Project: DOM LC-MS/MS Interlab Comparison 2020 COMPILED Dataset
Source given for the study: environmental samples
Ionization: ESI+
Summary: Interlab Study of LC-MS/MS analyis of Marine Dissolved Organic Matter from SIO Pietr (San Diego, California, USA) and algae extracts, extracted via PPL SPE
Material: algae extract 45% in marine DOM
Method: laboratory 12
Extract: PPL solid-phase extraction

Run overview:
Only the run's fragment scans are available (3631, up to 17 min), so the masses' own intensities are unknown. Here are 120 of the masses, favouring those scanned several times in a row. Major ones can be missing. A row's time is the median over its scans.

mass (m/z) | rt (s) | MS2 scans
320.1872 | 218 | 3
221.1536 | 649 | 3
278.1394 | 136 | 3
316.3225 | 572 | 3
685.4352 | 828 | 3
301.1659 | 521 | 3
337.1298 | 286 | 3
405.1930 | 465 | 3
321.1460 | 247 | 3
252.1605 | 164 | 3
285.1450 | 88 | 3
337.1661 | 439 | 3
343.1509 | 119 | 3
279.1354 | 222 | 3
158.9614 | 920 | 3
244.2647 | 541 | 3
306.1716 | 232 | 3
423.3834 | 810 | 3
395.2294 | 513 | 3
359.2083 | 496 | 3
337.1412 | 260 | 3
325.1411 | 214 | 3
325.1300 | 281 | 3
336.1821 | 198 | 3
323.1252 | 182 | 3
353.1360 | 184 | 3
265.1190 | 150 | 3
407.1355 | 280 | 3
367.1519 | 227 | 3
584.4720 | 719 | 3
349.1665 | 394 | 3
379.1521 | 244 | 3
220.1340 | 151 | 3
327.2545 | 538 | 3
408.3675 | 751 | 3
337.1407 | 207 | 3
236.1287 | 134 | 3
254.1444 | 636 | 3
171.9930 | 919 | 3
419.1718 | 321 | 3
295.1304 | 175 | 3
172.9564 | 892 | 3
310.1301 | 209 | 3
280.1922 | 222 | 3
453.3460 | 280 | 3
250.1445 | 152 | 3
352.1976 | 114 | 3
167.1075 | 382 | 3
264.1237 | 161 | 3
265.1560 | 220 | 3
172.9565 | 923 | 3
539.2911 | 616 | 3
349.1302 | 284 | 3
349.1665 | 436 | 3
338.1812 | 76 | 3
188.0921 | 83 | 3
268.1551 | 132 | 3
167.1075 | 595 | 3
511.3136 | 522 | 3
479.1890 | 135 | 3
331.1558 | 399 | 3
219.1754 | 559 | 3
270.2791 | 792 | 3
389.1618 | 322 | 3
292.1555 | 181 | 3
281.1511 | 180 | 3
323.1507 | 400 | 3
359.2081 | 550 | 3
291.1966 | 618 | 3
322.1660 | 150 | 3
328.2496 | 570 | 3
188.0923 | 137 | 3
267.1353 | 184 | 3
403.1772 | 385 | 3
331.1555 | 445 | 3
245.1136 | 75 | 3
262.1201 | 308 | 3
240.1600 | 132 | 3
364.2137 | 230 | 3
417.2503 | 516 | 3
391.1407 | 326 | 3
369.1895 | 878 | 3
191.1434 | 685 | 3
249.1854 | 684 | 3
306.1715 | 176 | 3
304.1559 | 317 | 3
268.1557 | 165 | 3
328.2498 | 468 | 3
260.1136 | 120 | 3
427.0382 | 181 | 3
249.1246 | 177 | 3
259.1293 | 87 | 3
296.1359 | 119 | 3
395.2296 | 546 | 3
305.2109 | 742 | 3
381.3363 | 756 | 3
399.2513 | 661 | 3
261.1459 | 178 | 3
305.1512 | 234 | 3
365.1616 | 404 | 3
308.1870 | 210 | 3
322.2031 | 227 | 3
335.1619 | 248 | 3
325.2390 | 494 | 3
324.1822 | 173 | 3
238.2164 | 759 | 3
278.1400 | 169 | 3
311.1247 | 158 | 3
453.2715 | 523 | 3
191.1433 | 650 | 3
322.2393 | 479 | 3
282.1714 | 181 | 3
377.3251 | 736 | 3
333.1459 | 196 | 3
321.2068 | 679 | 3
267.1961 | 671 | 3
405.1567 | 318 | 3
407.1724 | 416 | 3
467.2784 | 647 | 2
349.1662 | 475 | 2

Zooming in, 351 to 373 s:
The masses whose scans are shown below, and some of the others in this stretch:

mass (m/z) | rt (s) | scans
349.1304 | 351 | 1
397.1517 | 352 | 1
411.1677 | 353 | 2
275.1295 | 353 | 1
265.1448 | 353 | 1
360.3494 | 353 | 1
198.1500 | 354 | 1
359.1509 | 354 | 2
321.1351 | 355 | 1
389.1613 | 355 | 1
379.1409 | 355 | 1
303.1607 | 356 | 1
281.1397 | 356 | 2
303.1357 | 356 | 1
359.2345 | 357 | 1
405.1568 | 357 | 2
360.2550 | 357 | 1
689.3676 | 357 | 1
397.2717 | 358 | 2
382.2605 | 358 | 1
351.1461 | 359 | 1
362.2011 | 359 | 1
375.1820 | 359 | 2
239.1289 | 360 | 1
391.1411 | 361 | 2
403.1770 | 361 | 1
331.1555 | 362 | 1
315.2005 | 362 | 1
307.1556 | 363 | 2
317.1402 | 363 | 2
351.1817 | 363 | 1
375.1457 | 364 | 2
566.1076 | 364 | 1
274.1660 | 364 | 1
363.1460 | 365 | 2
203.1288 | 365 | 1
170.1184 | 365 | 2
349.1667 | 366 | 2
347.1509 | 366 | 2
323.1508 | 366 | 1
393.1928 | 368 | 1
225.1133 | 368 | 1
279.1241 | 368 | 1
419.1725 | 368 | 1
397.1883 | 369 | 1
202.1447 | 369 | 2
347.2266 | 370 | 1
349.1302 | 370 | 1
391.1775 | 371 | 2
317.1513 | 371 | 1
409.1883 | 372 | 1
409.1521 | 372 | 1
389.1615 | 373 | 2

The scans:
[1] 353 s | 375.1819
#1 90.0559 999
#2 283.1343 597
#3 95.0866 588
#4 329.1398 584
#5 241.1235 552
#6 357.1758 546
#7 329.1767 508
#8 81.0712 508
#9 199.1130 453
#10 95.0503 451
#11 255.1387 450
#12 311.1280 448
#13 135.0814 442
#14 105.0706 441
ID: Ion C21H27O6+, likely [M+H]+ of C21H26O6; structure open. (p = 0.91).
Structure candidates for C21H26O6 [M+H]+, most likely first:
0.04 CC(C)C12OC1C1OC13C1(C)CCC4=C(COC(=O)C4)C1CC1OC13C2O
0.04 C=C(C)C1CC(=O)C(OCC)CC(=O)C=C(C)CC2C=C(CC1=O)C(=O)O2
0.03 2-Desmethylquassin, COC1=C(C)C2CC(=O)OC3CC4C(C)C=C(O)C(=O)C4(C)C(C1=O)C32C
0.03 C=C1C=C(C)C2CC3OC(=O)CC4C(=C)C(O)C5(O)OCC34C5C2(C)C1O
0.86 other

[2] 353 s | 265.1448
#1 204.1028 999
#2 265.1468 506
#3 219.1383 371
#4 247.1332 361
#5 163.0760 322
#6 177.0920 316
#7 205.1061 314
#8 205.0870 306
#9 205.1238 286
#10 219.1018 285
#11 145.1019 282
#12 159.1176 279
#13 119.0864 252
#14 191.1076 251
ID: Ion C15H21O4+, likely [M+H]+ of C15H20O4; structure open. (p = 0.99).
Structure candidates for C15H22O5 [M+H-H2O]+, most likely first:
0.12 artemisinin, CC1CCC2C(C)C(=O)OC3OC4(C)CCC1C32OO4
0.88 other

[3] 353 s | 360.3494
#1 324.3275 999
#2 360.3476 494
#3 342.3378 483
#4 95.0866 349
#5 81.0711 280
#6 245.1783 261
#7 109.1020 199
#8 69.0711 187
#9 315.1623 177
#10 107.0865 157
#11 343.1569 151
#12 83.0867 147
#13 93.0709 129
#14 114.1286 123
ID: Ion C21H46NO3+, likely [M+H]+ of C21H45NO3; structure open. (p = 0.85)

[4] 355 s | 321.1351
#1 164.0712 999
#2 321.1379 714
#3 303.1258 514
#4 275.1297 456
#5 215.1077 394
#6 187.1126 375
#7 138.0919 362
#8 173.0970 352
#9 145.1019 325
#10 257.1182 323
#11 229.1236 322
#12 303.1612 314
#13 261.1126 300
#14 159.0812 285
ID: Candidate ion formulas, none certain: C18H17N4O2+ 0.25. Losses from the precursor: H2O to 303.1258, CH2O2 to 275.1297, CH2O2 + H2O to 257.1182, C6H8O6 to 145.1019. Small ions: 145.1019 C11H13+.

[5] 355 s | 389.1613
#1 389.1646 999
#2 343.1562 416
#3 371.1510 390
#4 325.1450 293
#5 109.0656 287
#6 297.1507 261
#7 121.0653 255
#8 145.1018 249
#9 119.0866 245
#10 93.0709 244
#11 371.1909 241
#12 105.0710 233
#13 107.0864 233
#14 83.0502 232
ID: Ion C21H25O7+, likely [M+H]+ of C21H24O7; structure open. (p = 0.72)

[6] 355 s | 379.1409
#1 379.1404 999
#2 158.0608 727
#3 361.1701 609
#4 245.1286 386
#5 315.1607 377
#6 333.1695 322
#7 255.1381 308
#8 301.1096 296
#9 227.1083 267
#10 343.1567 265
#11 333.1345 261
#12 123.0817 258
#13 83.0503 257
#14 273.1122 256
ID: Ion C19H23O8+, likely [M+H]+ of C19H22O8; structure open. (p = 0.75)

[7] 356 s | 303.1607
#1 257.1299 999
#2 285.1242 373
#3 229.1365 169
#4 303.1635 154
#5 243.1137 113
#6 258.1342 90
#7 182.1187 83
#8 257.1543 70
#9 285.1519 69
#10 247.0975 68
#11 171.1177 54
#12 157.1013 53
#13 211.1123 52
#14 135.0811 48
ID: Best ion formula, uncertain: C18H23O4+.

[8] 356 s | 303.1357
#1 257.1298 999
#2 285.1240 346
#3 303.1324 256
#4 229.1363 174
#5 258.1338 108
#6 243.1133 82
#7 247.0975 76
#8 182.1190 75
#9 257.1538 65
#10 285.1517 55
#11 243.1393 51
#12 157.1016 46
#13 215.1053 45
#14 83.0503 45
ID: Ion C16H19N2O4+, likely [M+H]+ of C16H18N2O4; structure open. (p = 0.92).
Structure candidates for C16H18N2O4 [M+H]+, most likely first:
0.10 C=CC1=C(C)C(=CC2=C(C)C(CCC(=O)O)C(=O)N2)NC1=O
0.05 C=CC1=C(C)C(=O)NC1=CC1=C(C)C(CCC(=O)O)C(=O)N1
0.85 other

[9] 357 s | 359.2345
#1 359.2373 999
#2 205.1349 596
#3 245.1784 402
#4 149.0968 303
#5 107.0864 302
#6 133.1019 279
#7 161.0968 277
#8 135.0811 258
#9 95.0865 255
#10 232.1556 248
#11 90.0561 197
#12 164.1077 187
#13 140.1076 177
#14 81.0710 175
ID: Best ion formula, uncertain: C21H31N2O3+. (p = 0.56)

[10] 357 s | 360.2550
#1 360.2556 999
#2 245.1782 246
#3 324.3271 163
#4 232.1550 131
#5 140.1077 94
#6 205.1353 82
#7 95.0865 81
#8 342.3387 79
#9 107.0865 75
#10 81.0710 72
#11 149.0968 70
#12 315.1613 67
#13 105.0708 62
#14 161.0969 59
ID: Best ion formula, uncertain: C22H34NO3+. (p = 0.88)

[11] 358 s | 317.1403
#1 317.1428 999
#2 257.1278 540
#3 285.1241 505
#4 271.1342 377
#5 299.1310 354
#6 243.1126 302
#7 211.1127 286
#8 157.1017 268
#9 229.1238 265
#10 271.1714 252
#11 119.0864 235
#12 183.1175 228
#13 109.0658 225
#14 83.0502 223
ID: Composition C18H21O5+; not identified further. (p = 0.94)

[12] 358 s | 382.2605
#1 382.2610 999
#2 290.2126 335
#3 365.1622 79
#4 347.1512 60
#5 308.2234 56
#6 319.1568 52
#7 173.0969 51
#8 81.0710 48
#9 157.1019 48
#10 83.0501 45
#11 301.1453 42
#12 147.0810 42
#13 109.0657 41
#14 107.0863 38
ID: Ion C21H36NO5+, likely [M+H]+ of C21H35NO5; structure open. This scan alone may not settle the call. (p = 0.77)

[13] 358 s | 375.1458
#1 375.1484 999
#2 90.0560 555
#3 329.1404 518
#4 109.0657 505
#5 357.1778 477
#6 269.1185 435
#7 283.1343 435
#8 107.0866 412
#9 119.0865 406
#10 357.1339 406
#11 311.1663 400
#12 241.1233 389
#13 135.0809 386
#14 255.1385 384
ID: Ion C20H23O7+, likely [M+H]+ of C20H22O7; structure open. (p = 0.92).
Structure candidates for C20H22O7 [M+H]+, most likely first:
0.07 Saudin, CC1C(=O)OC23CCC4(C)C(=O)OCC45OC(c4ccoc4)(CC1C25C)O3
0.06 Tinosporide, CC12CC(c3ccoc3)OC(=O)C1CCC1(C)C2C2OC(=O)C1(O)C1OC21
0.04 CC1C2CC34COC(=O)C3CC=CC4C13CC(C1=CC(=O)OC1O)OC3O2
0.04 CC1CCC23C(O)OC4CC2(OC(=O)C43C)C12CC(c1ccoc1)OC2=O
0.03 CC(C=O)C12OC1C1OC13C1(C)CCC4=C(COC4=O)C1CC1OC13C2O
0.76 other

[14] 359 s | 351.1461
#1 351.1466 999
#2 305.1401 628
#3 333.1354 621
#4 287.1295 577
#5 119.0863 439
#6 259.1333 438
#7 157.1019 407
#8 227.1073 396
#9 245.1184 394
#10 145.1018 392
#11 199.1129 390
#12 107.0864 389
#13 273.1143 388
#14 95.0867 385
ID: Best ion formula, uncertain: C18H23O7+. (p = 0.84)

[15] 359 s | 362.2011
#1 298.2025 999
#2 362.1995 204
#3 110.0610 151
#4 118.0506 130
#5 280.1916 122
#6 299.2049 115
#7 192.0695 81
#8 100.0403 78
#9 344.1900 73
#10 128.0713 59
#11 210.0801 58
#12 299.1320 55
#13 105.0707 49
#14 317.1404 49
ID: Candidate ion formulas, none certain: C17H32NO5S+ 0.71. If right, neutral C17H31NO5S, [M+H]+. Small ions: 118.0506 C4H8NO3+, 110.0610 C6H8NO+, 100.0403 C4H6NO2+.

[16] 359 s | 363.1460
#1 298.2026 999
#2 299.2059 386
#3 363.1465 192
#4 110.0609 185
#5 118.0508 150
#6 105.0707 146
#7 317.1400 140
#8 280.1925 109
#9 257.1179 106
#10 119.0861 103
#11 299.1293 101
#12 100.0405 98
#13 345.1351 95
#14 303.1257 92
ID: Ion C19H23O7+, likely [M+H]+ of C19H22O7; structure open. Much of the strong signal is not assigned to this ion.

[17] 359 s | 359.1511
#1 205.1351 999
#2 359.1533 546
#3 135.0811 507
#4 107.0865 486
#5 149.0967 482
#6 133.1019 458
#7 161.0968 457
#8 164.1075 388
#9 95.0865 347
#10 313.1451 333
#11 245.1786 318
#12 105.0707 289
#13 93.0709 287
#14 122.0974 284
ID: Ion C20H23O6+, likely [M+H]+ of C20H22O6; structure open. (p = 0.77).
Structure candidates for C20H22O6 [M+H]+, most likely first:
0.12 Triptonide, CC(C)C12OC1C1OC13C1(C)CCC4=C(COC4=O)C1CC1OC13C2=O
0.88 other

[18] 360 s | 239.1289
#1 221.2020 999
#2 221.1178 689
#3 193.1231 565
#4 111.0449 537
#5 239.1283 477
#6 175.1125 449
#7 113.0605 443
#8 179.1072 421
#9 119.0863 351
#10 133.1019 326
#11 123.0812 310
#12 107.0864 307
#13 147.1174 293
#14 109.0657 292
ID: Composition C13H19O4+; not identified further. (p = 1.00)

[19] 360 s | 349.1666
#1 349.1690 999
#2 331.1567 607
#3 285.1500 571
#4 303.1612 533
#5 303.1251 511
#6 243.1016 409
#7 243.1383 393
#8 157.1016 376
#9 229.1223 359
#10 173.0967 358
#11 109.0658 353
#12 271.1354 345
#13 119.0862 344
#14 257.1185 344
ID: Ion C19H25O6+, likely [M+H]+ of C19H24O6; structure open. (p = 0.86)

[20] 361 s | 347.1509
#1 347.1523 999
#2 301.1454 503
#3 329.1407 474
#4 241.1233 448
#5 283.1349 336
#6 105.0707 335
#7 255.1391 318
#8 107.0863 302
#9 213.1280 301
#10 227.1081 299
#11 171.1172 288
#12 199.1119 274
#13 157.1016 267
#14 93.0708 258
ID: Ion C19H23O6+, likely [M+H]+ of C19H22O6; structure open. (p = 0.79)

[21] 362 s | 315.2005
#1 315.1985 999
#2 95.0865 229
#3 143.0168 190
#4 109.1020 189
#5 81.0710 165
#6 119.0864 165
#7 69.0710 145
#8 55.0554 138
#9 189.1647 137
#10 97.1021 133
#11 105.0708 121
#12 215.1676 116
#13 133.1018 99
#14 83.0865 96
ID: Small ions: 109.1020 C8H13+, 95.0865 C7H11+, 81.0710 C6H9+, 69.0710 C5H9+, 55.0554 C4H7+.

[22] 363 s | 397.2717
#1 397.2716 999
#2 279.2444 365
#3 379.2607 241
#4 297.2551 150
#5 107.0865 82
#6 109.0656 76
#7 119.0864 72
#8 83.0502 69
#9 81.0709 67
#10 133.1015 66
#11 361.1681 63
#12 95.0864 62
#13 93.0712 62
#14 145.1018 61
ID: Best ion formula, uncertain: C21H37N2O5+. This scan alone may not settle the call. (p = 0.71)

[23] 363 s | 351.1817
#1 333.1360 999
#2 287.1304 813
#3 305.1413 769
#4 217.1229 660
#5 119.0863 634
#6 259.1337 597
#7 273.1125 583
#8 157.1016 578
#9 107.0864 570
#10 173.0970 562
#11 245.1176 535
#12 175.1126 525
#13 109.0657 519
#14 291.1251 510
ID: Ion C19H27O6+, likely [M+H]+ of C19H26O6; structure open. (p = 0.84)

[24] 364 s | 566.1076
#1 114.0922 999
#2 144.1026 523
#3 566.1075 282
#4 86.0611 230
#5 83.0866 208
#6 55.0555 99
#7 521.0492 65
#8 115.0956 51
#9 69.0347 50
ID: Candidate ion formulas, none certain: C29H21NNaO10+ 0.10. Small ions: 114.0922 C6H12NO+, 86.0611 C4H8NO+, 83.0866 C6H11+, 55.0555 C4H7+.

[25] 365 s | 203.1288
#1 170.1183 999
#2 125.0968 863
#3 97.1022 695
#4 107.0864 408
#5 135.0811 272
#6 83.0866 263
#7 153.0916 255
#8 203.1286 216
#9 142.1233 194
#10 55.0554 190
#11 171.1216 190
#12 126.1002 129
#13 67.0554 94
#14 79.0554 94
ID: Composition C10H19O4+; not identified further. (p = 1.00)

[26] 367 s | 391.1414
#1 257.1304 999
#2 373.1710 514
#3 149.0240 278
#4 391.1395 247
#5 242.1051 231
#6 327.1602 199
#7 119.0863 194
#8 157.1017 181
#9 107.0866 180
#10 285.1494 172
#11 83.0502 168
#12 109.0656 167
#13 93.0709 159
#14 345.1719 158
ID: Best ion formula, uncertain: C20H23O8+. This scan alone may not settle the call. (p = 0.80)

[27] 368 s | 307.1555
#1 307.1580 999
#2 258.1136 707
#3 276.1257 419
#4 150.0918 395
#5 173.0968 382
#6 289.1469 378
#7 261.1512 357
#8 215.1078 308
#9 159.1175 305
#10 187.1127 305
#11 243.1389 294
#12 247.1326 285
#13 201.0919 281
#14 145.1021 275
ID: Ion C17H23O5+, likely [M+H]+ of C17H22O5; structure open. (p = 0.87)

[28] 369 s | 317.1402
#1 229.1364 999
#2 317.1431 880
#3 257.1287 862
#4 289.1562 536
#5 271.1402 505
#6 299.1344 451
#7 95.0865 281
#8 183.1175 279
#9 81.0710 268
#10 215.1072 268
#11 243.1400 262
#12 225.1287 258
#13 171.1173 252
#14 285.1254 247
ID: Losses from the precursor: C2H2O3 to 243.1400. Small ions: 171.1173 C13H15+, 95.0865 C7H11+, 81.0710 C6H9+.

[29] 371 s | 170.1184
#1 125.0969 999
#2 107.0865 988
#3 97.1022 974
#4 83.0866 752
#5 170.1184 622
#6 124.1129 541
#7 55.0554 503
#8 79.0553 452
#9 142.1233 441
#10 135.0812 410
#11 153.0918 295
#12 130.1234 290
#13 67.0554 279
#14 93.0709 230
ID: Composition C9H16NO2+; not identified further. May be an in-source fragment. (p = 1.00)

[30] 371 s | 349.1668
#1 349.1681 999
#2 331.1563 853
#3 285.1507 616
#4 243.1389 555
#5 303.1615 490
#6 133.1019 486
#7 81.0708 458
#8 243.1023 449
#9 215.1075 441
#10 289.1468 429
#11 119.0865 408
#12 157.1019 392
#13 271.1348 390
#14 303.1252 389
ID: Ion C19H25O6+, likely [M+H]+ of C19H24O6; structure open. (p = 0.85)

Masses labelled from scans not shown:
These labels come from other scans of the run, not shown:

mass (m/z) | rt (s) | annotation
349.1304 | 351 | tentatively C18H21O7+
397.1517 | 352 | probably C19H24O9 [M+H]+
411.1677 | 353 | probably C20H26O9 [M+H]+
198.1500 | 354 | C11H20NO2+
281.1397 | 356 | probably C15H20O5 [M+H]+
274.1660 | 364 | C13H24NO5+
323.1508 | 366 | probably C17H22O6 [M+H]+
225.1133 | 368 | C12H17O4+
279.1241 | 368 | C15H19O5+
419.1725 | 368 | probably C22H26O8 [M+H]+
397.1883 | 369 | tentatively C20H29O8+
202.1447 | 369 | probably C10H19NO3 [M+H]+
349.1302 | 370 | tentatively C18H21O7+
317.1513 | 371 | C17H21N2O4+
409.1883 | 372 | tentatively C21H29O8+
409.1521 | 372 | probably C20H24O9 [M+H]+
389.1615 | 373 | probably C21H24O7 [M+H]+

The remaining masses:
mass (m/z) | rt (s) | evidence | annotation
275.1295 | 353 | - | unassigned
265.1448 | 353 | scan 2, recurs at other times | probably C15H20O4 [M+H]+ (perhaps background, or a peak's tail)
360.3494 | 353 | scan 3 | probably C21H45NO3 [M+H]+
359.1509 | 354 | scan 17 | probably C20H22O6 [M+H]+
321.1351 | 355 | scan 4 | unassigned
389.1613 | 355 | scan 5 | probably C21H24O7 [M+H]+
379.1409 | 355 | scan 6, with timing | probably [M+H-H2O]+ of the molecule that gives 397.1517 (C19H24O9)
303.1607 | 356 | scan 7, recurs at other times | tentatively C18H23O4+ (perhaps background, or a peak's tail)
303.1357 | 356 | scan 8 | probably C16H18N2O4 [M+H]+
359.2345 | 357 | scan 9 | tentatively C21H31N2O3+
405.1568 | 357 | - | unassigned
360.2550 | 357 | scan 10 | tentatively C22H34NO3+
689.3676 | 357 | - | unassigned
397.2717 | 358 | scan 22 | tentatively C21H37N2O5+
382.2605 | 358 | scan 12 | probably C21H35NO5 [M+H]+
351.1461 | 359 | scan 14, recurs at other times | tentatively C18H23O7+ (perhaps background, or a peak's tail)
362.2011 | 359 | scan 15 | unassigned
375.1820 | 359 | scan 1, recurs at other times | probably C21H26O6 [M+H]+ (perhaps background, or a peak's tail)
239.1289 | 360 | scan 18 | C13H19O4+
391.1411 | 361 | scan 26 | tentatively C20H23O8+
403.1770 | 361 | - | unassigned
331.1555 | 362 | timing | probably [M+H-H2O]+ of the molecule that gives 349.1667 (C19H24O6)
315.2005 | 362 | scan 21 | unassigned
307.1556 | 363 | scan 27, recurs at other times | probably C17H22O5 [M+H]+ (perhaps background, or a peak's tail)
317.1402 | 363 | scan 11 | C18H21O5+
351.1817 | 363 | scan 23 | probably C19H26O6 [M+H]+
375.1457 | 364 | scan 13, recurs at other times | probably C20H22O7 [M+H]+ (perhaps background, or a peak's tail)
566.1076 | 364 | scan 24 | unassigned
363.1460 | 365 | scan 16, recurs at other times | probably C19H22O7 [M+H]+ (the spectrum may be mixed) (perhaps background, or a peak's tail)
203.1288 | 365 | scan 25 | C10H19O4+
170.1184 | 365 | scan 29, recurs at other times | C9H16NO2+ (perhaps background, or a peak's tail)
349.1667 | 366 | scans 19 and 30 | probably C19H24O6 [M+H]+
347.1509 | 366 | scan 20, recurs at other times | probably C19H22O6 [M+H]+ (perhaps background, or a peak's tail)
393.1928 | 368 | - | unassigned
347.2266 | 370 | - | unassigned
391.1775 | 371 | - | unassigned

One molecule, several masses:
- At 352 s, 2 masses probably come from one molecule, C19H24O9: 397.1517 [M+H]+ and 379.1409 [M+H-H2O]+.
- At 366 s, 2 masses probably come from one molecule, C19H24O6: 349.1667 [M+H]+ and 331.1555 [M+H-H2O]+.